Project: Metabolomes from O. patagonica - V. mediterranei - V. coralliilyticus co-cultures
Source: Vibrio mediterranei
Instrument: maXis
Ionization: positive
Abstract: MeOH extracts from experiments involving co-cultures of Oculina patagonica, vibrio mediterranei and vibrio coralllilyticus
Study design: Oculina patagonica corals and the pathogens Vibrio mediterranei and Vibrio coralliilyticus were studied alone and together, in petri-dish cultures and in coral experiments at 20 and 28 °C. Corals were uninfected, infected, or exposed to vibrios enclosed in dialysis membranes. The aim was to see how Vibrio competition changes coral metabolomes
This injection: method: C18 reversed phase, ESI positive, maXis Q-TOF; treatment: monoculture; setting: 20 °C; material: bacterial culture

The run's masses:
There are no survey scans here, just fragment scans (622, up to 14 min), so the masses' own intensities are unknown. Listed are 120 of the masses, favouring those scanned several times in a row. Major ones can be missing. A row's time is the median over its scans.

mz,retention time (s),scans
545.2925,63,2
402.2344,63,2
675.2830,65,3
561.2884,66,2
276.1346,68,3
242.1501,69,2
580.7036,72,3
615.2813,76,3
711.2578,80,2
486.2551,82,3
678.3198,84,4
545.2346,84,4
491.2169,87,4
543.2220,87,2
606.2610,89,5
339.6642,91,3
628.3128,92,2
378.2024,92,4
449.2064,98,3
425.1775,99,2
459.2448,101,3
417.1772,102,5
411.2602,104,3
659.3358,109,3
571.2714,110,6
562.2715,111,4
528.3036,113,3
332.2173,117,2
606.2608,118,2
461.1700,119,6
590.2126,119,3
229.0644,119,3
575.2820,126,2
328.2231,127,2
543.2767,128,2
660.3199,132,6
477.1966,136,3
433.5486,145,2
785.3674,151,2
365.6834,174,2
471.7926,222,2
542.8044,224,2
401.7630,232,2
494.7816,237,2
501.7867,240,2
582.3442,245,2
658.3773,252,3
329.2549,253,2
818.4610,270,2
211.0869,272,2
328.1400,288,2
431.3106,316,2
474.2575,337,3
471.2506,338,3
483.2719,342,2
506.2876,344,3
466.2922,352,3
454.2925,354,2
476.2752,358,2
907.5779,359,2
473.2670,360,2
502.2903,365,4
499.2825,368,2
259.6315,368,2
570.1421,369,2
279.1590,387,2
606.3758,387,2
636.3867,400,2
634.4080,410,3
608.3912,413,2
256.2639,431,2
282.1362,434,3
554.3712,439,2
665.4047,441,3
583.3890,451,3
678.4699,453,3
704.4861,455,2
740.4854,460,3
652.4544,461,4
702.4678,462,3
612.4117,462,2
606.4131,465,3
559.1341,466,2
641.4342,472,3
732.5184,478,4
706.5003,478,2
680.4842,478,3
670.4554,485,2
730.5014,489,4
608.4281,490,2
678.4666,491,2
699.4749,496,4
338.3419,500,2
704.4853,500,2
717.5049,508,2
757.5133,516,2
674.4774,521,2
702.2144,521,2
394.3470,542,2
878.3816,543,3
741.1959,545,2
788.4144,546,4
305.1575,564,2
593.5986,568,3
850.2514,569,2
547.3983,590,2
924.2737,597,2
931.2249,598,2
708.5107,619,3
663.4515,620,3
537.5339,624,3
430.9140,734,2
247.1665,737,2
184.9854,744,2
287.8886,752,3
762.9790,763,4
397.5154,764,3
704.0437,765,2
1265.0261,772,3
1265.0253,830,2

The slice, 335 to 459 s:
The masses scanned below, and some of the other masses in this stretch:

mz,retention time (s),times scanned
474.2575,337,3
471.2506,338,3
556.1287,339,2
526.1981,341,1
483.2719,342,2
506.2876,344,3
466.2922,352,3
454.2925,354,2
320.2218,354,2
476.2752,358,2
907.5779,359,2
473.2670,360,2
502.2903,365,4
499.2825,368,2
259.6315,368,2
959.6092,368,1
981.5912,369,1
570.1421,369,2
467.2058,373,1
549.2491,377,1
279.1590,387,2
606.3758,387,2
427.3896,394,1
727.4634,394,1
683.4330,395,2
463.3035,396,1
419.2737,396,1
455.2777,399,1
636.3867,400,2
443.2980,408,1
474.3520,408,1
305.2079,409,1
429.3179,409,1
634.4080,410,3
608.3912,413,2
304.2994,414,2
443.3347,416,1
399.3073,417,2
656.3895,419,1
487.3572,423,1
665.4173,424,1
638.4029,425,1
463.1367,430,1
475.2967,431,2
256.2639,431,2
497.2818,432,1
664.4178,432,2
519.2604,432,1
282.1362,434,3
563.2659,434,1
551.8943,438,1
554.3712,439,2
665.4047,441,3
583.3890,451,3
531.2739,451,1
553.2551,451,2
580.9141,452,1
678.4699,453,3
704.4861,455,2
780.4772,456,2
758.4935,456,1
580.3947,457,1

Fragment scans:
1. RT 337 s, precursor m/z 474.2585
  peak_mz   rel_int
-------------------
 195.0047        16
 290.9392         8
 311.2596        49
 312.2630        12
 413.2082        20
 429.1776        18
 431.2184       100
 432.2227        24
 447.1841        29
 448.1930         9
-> A weak lead: LPE 16:1, C21H42NO7P, [M+Na]+.
Fragment ions:
311.2596 C19H35O3+
413.2082 C19H35NaO6P+ loss of C2H7NO
431.2184 C19H37NaO7P+ loss of C2H5N

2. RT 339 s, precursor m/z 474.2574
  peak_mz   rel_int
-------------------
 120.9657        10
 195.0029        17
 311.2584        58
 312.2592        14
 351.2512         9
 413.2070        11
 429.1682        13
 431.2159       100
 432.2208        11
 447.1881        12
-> C21H42NNaO7P+; most likely C21H42NO7P as [M+Na]+. No structure assigned. Class: Glycerophospholipids.
Fragment ions:
195.0029 C3H9NaO6P+
351.2512 C19H36NaO4+
413.2070 C19H35NaO6P+ loss of C2H7NO
431.2159 C19H37NaO7P+ loss of C2H5N

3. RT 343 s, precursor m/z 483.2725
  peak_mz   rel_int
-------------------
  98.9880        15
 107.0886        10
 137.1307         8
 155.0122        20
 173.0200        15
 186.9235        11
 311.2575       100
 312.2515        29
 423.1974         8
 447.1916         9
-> C22H44O9P+; most likely C22H43O9P as [M+H]+. No structure assigned. Class: Glycerophospholipids. A better scan would help confirm this.
Fragment ions:
173.0200 C3H10O6P+
311.2575 C19H35O3+

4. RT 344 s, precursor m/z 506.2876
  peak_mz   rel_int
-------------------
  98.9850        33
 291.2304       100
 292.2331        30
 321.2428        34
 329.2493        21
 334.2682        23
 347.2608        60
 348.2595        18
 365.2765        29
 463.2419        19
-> Ion formula probably C24H45NO8P+. Class: Glycerophospholipids.
Fragment ions:
98.9850 H4O4P+
291.2304 C19H31O2+
321.2428 C20H33O3+
329.2493 C22H33O2+
347.2608 C22H35O3+

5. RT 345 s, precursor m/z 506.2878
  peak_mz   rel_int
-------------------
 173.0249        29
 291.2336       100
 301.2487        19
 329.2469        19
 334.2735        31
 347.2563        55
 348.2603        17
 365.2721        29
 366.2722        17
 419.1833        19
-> Ion formula probably C24H45NO8P+. Class: Glycerophospholipids.
Fragment ions:
291.2336 C19H31O2+
329.2469 C22H33O2+
334.2735 C21H36NO2+
347.2563 C22H35O3+
365.2721 C22H37O4+
419.1833 C19H32O8P+ loss of C5H13N

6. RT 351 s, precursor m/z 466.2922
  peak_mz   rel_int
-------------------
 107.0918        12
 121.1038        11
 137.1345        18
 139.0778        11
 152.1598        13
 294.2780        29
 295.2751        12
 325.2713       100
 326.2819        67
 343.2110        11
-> [M+H]+ of LPE 17:1, C22H44NO7P (rule-based lipid annotation). The chain is known only by its carbons and double bonds.
Fragment ions:
294.2780 C19H36NO+
325.2713 C20H37O3+

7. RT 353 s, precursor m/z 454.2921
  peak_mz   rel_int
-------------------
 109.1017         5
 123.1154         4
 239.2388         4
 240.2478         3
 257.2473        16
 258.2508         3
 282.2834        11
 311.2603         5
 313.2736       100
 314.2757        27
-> [M+H]+ of LPE 16:0, C21H44NO7P (rule-based lipid annotation).
Fragment ions:
109.1017 C8H13+
239.2388 C16H31O+
257.2473 C16H33O2+
311.2603 C19H35O3+
313.2736 C19H37O3+

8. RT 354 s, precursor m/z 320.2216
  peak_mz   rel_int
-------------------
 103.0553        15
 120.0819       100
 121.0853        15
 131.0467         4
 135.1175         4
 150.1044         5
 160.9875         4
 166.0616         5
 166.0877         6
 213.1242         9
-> [M+H]+, C19H29NO3, CCCCCCCCCC(=O)NC(Cc1ccccc1)C(=O)O, Phe-C10:0 [level 2].
Fragment ions:
103.0553 C8H7+
120.0819 C8H10N+ phenylalanine immonium
166.0877 C9H12NO2+ (*NC(Cc1ccccc1)C(=O)O)

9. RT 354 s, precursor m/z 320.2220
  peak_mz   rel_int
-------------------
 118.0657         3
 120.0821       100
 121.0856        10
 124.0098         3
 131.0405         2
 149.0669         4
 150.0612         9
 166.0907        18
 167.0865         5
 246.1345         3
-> Likely Phe-C10:0, CCCCCCCCCC(=O)NC(Cc1ccccc1)C(=O)O (C19H29NO3, [M+H]+). Class: Carboxylic acids and derivatives.
Possible structures for C19H29NO3 [M+H]+ (probability):
0.75 Phe-C10:0, CCCCCCCCCC(=O)NC(Cc1ccccc1)C(=O)O
0.25 something else
Fragment ions:
120.0821 C8H10N+ phenylalanine immonium
167.0865 C13H11+

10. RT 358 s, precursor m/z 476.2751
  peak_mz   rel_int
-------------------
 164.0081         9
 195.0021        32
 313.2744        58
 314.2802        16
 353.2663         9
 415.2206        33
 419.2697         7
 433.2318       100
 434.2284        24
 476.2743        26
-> Appears at about the same time as scan 7, and the two masses fit one molecule, C21H44NO7P, as [M+H]+ there and [M+Na]+ here. C21H44NO7P, [M+Na]+: LPE 16:0 or an isomer (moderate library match). Class: lysophosphatidylethanolamine.
Fragment ions:
164.0081 C2H8NNaO4P+
195.0021 C3H9NaO6P+
313.2744 C19H37O3+
353.2663 C19H38NaO4+
415.2206 C19H37NaO6P+ loss of C2H7NO
433.2318 C19H39NaO7P+ loss of C2H5N
476.2743 C21H44NNaO7P+ precursor

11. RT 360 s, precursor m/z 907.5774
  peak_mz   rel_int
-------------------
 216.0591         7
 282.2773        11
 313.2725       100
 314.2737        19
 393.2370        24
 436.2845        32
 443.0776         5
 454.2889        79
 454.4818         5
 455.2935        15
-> Composition C42H89N2O14P2+; not identified further. Class: Glycerophospholipids.
Fragment ions:
282.2773 C18H36NO+
313.2725 C19H37O3+

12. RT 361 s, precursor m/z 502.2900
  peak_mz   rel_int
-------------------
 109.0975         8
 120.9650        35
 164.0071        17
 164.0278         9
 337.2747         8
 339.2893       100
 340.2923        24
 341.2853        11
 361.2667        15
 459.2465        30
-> Likely the lipid LPE 18:1 (C23H46NO7P, [M+Na]+).
Fragment ions:
164.0071 C2H8NNaO4P+
337.2747 C21H37O3+
459.2465 C21H41NaO7P+ loss of C2H5N

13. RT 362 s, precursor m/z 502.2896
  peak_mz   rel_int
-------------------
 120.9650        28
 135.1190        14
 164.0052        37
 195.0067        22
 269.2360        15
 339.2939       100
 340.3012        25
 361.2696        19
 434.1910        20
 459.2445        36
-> Composition C23H46NNaO7P+; not identified further.

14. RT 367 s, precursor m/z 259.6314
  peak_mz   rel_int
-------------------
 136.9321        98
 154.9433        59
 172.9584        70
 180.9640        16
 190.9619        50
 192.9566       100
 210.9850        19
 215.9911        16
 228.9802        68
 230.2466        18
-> Likely inorganic or metal-containing ion. A better scan would help confirm this.

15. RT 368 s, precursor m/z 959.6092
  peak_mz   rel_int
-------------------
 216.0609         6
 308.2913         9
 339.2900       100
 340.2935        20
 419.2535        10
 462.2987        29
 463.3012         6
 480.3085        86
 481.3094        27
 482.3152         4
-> Appears at about the same time as scan 12, and the two masses fit one molecule, C23H46NO7P, as [M+Na]+ there and [2M+H]+ here. The ion is then C46H93N2O14P2+.

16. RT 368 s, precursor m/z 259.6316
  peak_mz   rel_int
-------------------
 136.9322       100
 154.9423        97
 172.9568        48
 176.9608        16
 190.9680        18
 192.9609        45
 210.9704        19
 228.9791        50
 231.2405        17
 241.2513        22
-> Likely inorganic or metal-containing ion.

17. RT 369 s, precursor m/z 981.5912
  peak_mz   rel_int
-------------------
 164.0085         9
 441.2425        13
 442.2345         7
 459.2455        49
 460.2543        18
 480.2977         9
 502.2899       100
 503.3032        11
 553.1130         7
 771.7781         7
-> Elutes with scan 12, and the two masses fit one molecule, C23H46NO7P, as [M+Na]+ there and [2M+Na]+ here. A weak lead: LPE 18:1, C23H46NO7P, [2M+Na]+. This ion alone may not settle the call.
Fragment ions:
164.0085 C2H8NNaO4P+

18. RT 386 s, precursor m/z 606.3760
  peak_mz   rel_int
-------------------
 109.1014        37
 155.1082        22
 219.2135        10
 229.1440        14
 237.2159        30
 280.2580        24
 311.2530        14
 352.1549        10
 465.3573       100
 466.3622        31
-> Ion formula probably C30H57NO9P+.
Fragment ions:
109.1014 C8H13+
229.1440 C12H21O4+
352.1549 C14H27NO7P+
465.3573 C28H49O5+

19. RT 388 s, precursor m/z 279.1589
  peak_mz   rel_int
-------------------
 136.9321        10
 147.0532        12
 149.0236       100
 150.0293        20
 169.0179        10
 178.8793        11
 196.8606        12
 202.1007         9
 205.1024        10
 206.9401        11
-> C16H23O4+; most likely C16H22O4 as [M+H]+. No structure assigned. Class: Benzene and substituted derivatives.
Possible structures for C16H22O4 [M+H]+ (probability):
0.08 Dibutyl phthalate, CCCCOC(=O)c1ccccc1C(=O)OCCCC
0.03 Diisobutyl phthalate, CC(C)COC(=O)c1ccccc1C(=O)OCC(C)C
0.89 something else
Fragment ions:
149.0236 C8H5O3+

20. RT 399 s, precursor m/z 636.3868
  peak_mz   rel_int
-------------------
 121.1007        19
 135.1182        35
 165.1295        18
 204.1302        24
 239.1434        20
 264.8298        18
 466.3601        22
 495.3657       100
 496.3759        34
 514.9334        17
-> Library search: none. Formula: undetermined. Mass differences fit C2H8NO4P to 495.3657. Low-mass fragments fit 135.1182 C10H15+.

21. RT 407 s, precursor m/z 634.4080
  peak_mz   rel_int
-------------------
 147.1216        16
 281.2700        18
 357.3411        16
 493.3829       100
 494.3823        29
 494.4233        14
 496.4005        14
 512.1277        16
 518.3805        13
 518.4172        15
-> Ion formula probably C32H61NO9P+.
Fragment ions:
493.3829 C30H54O3P+
494.3823 C29H52NO5+
494.4233 C30H56NO4+
496.4005 C29H54NO5+

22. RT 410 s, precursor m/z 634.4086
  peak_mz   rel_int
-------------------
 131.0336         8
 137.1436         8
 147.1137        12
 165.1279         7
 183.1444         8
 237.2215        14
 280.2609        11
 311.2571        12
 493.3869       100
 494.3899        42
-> Ion formula probably C32H61NO9P+. Class: Glycerophospholipids.
Fragment ions:
131.0336 C5H7O4+
165.1279 C11H17O+
237.2215 C16H29O+
311.2571 C19H35O3+
493.3869 C30H53O5+

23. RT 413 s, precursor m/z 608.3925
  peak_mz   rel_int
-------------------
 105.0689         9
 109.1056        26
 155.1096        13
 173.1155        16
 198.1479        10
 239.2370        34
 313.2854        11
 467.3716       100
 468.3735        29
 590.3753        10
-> Ion formula probably C30H59NO9P+. Class: Glycerophospholipids.
Fragment ions:
105.0689 C8H9+
198.1479 C11H20NO2+
239.2370 C16H31O+
467.3716 C28H51O5+

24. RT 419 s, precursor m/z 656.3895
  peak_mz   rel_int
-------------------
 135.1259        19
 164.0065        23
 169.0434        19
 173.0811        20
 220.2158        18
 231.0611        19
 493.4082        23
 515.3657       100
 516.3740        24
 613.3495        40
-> Ion formula probably C32H60NNaO9P+.
Fragment ions:
173.0811 C8H13O4+
515.3657 C30H53NaO3P+
613.3495 C30H55NaO9P+ loss of C2H5N

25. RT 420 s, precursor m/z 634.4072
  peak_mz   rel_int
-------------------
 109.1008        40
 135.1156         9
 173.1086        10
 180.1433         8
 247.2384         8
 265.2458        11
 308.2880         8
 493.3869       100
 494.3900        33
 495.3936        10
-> Composition C32H61NO9P+; not identified further. Class: Glycerophospholipids.
Fragment ions:
109.1008 C8H13+
135.1156 C10H15+
493.3869 C30H53O5+

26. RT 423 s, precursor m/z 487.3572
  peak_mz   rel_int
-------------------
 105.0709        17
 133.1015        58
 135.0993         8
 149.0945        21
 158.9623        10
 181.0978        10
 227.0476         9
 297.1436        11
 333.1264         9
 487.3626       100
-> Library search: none. Formula: undetermined. Low-mass fragments fit 133.1015 C10H13+, 105.0709 C8H9+.

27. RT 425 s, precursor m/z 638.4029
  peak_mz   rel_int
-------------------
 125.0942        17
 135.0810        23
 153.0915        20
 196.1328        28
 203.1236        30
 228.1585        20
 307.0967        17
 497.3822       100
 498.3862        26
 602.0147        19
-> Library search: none. Formula: undetermined. Mass differences fit C2H8NO4P to 497.3822.

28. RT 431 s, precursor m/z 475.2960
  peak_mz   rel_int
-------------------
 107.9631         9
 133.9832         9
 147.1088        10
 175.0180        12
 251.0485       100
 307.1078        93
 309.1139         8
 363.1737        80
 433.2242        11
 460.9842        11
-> C28H44O4P+; most likely C28H43O4P as [M+H]+. No structure assigned. Class: Organic phosphoric acids and derivatives.
Fragment ions:
307.1078 C16H20O4P+
363.1737 C20H28O4P+

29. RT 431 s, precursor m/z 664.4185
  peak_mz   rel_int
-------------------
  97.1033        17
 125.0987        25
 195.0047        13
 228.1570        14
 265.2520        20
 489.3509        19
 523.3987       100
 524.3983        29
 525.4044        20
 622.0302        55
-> Ion formula probably C33H63NO10P+. Class: Glycerophospholipids.
Fragment ions:
195.0047 C5H8O6P+
265.2520 C18H33O+
489.3509 C30H50O3P+
523.3987 C31H55O6+
524.3983 C30H54NO6+

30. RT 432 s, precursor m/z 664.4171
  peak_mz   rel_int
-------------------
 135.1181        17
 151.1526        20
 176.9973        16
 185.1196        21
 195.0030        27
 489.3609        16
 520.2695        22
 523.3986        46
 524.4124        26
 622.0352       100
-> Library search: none. Formula: undetermined. Mass differences fit C2H8NO4P to 523.3986. Low-mass fragments fit 135.1181 C10H15+.

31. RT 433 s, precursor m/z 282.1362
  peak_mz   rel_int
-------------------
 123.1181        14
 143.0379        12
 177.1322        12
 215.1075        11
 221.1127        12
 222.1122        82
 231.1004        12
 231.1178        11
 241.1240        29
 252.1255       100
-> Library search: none. Formula: undetermined. Mass differences fit CH2O to 252.1255. Low-mass fragments fit 123.1181 C9H15+.

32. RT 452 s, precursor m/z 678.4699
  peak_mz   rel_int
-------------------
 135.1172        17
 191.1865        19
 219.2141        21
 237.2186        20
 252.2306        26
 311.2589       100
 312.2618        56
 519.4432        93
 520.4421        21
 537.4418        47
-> Likely the lipid PS O-29:1 (C35H68NO9P, [M+H]+).
Fragment ions:
135.1172 C10H15+
252.2306 C16H30NO+
311.2589 C19H35O3+
519.4432 C33H59O4+
537.4418 C33H62O3P+

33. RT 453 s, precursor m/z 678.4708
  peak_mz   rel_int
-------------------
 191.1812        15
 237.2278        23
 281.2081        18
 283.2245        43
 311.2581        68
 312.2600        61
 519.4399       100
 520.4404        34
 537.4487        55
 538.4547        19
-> Likely the lipid PS O-29:1 (C35H68NO9P, [M+H]+). A better scan would help confirm this.
Fragment ions:
191.1812 C14H23+
311.2581 C19H35O3+
519.4399 C33H59O4+
537.4487 C33H61O5+

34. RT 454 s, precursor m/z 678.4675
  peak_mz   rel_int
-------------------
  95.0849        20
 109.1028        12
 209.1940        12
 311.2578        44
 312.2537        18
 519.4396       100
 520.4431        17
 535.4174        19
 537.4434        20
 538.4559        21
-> Likely the lipid PS O-29:1 (C35H68NO9P, [M+H]+). A better scan would help confirm this.
Fragment ions:
95.0849 C7H11+
311.2578 C19H35O3+
312.2537 C18H34NO3+
519.4396 C33H59O4+
537.4434 C33H62O3P+
538.4559 C29H65NO5P+

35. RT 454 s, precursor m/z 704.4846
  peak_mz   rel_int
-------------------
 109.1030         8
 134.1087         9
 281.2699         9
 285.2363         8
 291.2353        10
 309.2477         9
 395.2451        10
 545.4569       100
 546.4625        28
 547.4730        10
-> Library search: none. Formula: undetermined.

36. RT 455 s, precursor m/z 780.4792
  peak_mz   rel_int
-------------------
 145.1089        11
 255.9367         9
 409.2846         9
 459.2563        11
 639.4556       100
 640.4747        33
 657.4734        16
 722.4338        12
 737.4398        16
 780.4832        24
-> Ion formula probably C40H72NNaO10P+.
Fragment ions:
737.4398 C38H67NaO10P+ loss of C2H5N
780.4832 C40H72NNaO10P+ precursor

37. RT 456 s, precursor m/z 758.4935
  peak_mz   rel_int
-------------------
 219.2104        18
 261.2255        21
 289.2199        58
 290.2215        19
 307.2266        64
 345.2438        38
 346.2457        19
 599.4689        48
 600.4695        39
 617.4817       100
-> Ion formula probably C40H73NO10P+.
Fragment ions:
219.2104 C16H27+
307.2266 C19H31O3+
345.2438 C22H33O3+
617.4817 C38H65O6+

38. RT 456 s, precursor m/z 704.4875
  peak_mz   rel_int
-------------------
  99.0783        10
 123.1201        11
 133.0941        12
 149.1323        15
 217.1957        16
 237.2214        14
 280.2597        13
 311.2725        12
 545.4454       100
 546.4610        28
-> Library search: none. Formula: undetermined. Low-mass fragments fit 149.1323 C11H17+.

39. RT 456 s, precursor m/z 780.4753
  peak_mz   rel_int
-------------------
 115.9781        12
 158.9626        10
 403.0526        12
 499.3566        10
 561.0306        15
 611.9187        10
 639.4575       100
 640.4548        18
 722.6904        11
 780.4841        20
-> Ion formula probably C40H72NNaO10P+.
Fragment ions:
639.4575 C38H64NaO6+
780.4841 C40H72NNaO10P+ precursor

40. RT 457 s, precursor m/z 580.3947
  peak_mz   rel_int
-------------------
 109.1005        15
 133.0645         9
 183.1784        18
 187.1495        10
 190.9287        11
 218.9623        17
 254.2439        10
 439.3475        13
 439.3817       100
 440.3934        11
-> Fragments are those of a phosphatidylethanolamine. Mass fits PE 24:0, C29H58NO8P, as [M+H]+. Only the total of carbons and double bonds is known.
Fragment ions:
109.1005 C8H13+
133.0645 C9H9O+
187.1495 C14H19+
439.3817 C27H51O4+

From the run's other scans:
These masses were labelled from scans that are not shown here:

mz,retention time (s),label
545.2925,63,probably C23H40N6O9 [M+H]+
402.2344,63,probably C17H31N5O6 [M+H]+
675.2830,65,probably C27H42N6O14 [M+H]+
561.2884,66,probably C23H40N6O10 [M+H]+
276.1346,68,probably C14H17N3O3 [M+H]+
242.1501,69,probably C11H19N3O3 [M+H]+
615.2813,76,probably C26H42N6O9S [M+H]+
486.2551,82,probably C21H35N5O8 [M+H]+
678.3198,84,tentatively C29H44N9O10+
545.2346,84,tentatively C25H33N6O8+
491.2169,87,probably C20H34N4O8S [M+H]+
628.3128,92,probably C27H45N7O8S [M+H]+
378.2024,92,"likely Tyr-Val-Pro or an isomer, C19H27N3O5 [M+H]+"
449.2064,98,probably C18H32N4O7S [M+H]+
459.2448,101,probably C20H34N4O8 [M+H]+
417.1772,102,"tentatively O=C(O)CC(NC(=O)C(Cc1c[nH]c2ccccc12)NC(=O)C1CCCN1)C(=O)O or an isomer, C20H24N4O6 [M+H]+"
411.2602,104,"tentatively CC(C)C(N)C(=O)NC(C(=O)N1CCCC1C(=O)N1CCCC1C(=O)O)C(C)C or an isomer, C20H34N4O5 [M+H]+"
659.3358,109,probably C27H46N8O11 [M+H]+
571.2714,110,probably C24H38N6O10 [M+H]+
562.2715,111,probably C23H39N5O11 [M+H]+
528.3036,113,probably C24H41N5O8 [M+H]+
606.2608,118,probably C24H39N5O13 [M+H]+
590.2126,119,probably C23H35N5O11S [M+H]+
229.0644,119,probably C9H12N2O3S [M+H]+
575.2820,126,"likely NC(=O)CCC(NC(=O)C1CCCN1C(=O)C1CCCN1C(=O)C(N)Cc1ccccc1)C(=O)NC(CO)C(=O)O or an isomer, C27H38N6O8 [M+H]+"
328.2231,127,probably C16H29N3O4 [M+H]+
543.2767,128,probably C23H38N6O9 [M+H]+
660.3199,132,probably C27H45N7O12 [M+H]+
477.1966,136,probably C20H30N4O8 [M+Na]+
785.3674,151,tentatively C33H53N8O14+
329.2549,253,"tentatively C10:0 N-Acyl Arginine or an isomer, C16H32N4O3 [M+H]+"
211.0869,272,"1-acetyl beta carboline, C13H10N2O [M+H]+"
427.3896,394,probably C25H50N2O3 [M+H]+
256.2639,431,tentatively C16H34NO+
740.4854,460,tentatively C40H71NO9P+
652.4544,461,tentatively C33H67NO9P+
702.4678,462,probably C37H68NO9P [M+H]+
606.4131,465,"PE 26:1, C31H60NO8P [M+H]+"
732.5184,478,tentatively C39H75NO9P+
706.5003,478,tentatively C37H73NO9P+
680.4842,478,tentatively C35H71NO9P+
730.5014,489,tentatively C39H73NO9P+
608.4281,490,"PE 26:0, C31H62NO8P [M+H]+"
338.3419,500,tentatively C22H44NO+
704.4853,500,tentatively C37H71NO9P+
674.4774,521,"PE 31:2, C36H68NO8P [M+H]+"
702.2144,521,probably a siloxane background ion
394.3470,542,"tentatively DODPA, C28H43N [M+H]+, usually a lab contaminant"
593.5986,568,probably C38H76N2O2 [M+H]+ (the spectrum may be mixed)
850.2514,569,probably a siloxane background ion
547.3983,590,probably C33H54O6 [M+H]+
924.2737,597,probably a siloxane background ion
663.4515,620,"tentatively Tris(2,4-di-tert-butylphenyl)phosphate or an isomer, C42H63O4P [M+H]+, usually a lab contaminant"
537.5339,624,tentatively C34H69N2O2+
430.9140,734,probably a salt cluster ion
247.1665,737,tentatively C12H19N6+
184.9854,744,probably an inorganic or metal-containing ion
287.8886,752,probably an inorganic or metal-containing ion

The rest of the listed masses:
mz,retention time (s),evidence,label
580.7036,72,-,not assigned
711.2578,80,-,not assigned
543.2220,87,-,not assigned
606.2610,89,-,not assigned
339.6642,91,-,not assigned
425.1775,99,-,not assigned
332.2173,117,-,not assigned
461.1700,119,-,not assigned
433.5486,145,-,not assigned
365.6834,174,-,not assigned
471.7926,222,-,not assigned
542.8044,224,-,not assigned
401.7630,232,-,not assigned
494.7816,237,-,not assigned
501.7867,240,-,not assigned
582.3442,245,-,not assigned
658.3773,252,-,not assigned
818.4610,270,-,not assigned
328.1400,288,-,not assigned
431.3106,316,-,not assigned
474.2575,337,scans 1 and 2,"tentatively LPE 16:1, C21H42NO7P [M+Na]+"
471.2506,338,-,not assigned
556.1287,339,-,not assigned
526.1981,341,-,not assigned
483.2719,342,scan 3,probably C22H43O9P [M+H]+
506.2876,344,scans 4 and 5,tentatively C24H45NO8P+
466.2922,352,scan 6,"LPE 17:1, C22H44NO7P [M+H]+"
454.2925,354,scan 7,"LPE 16:0, C21H44NO7P [M+H]+"
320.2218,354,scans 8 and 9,"putatively Phe-C10:0, C19H29NO3 [M+H]+"
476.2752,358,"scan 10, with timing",probably [M+Na]+ of the molecule that gives 454.2925 (LPE 16:0)
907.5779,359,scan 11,C42H89N2O14P2+
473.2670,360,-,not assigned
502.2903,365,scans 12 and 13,"likely LPE 18:1, C23H46NO7P [M+Na]+"
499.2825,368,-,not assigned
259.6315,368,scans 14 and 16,probably an inorganic or metal-containing ion
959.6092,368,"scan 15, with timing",probably [2M+H]+ of the molecule that gives 502.2903 (likely LPE 18:1)
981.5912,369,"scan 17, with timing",probably [2M+Na]+ of the molecule that gives 502.2903 (likely LPE 18:1)
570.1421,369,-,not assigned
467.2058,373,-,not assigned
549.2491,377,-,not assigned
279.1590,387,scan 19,probably C16H22O4 [M+H]+
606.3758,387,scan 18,tentatively C30H57NO9P+
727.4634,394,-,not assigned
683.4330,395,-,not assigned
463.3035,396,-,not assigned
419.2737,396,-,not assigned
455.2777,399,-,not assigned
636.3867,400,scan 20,not assigned
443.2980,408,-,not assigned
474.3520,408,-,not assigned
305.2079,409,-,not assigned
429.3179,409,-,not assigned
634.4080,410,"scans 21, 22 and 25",tentatively C32H61NO9P+
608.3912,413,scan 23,tentatively C30H59NO9P+
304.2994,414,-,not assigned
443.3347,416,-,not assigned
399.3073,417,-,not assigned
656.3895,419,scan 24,tentatively C32H60NNaO9P+
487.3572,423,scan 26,not assigned
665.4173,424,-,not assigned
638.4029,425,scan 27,not assigned
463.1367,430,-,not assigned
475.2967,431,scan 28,probably C28H43O4P [M+H]+
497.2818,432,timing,probably [M+Na]+ of the molecule that gives 475.2967 (C28H43O4P)
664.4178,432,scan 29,tentatively C33H63NO10P+
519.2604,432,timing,probably [M+2Na-H]+ of the molecule that gives 475.2967 (C28H43O4P)
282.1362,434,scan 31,not assigned
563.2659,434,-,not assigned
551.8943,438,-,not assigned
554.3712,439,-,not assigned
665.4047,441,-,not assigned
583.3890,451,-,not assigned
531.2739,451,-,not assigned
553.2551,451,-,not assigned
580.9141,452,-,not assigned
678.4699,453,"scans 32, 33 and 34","likely PS O-29:1, C35H68NO9P [M+H]+"
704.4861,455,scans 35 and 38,not assigned
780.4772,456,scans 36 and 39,tentatively C40H72NNaO10P+
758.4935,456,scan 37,tentatively C40H73NO10P+
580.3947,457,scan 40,"PE 24:0, C29H58NO8P [M+H]+"
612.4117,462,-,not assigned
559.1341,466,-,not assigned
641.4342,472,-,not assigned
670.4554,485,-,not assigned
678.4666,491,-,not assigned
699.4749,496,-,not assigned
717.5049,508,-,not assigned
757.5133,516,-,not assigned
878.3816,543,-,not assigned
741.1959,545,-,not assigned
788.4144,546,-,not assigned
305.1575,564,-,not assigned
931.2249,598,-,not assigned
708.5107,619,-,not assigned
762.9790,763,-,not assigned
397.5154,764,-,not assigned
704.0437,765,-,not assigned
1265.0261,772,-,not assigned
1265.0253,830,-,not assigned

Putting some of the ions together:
- At 354 s, 2 masses probably come from one molecule, LPE 16:0 (C21H44NO7P): 454.2925 [M+H]+ and 476.2752 [M+Na]+.
- At 365 s, 3 masses probably come from one molecule, likely LPE 18:1 (C23H46NO7P): 502.2903 [M+Na]+, 959.6092 [2M+H]+ and 981.5912 [2M+Na]+.
- At 431 s, 3 masses probably come from one molecule, C28H43O4P: 475.2967 [M+H]+, 497.2818 [M+Na]+ and 519.2604 [M+2Na-H]+.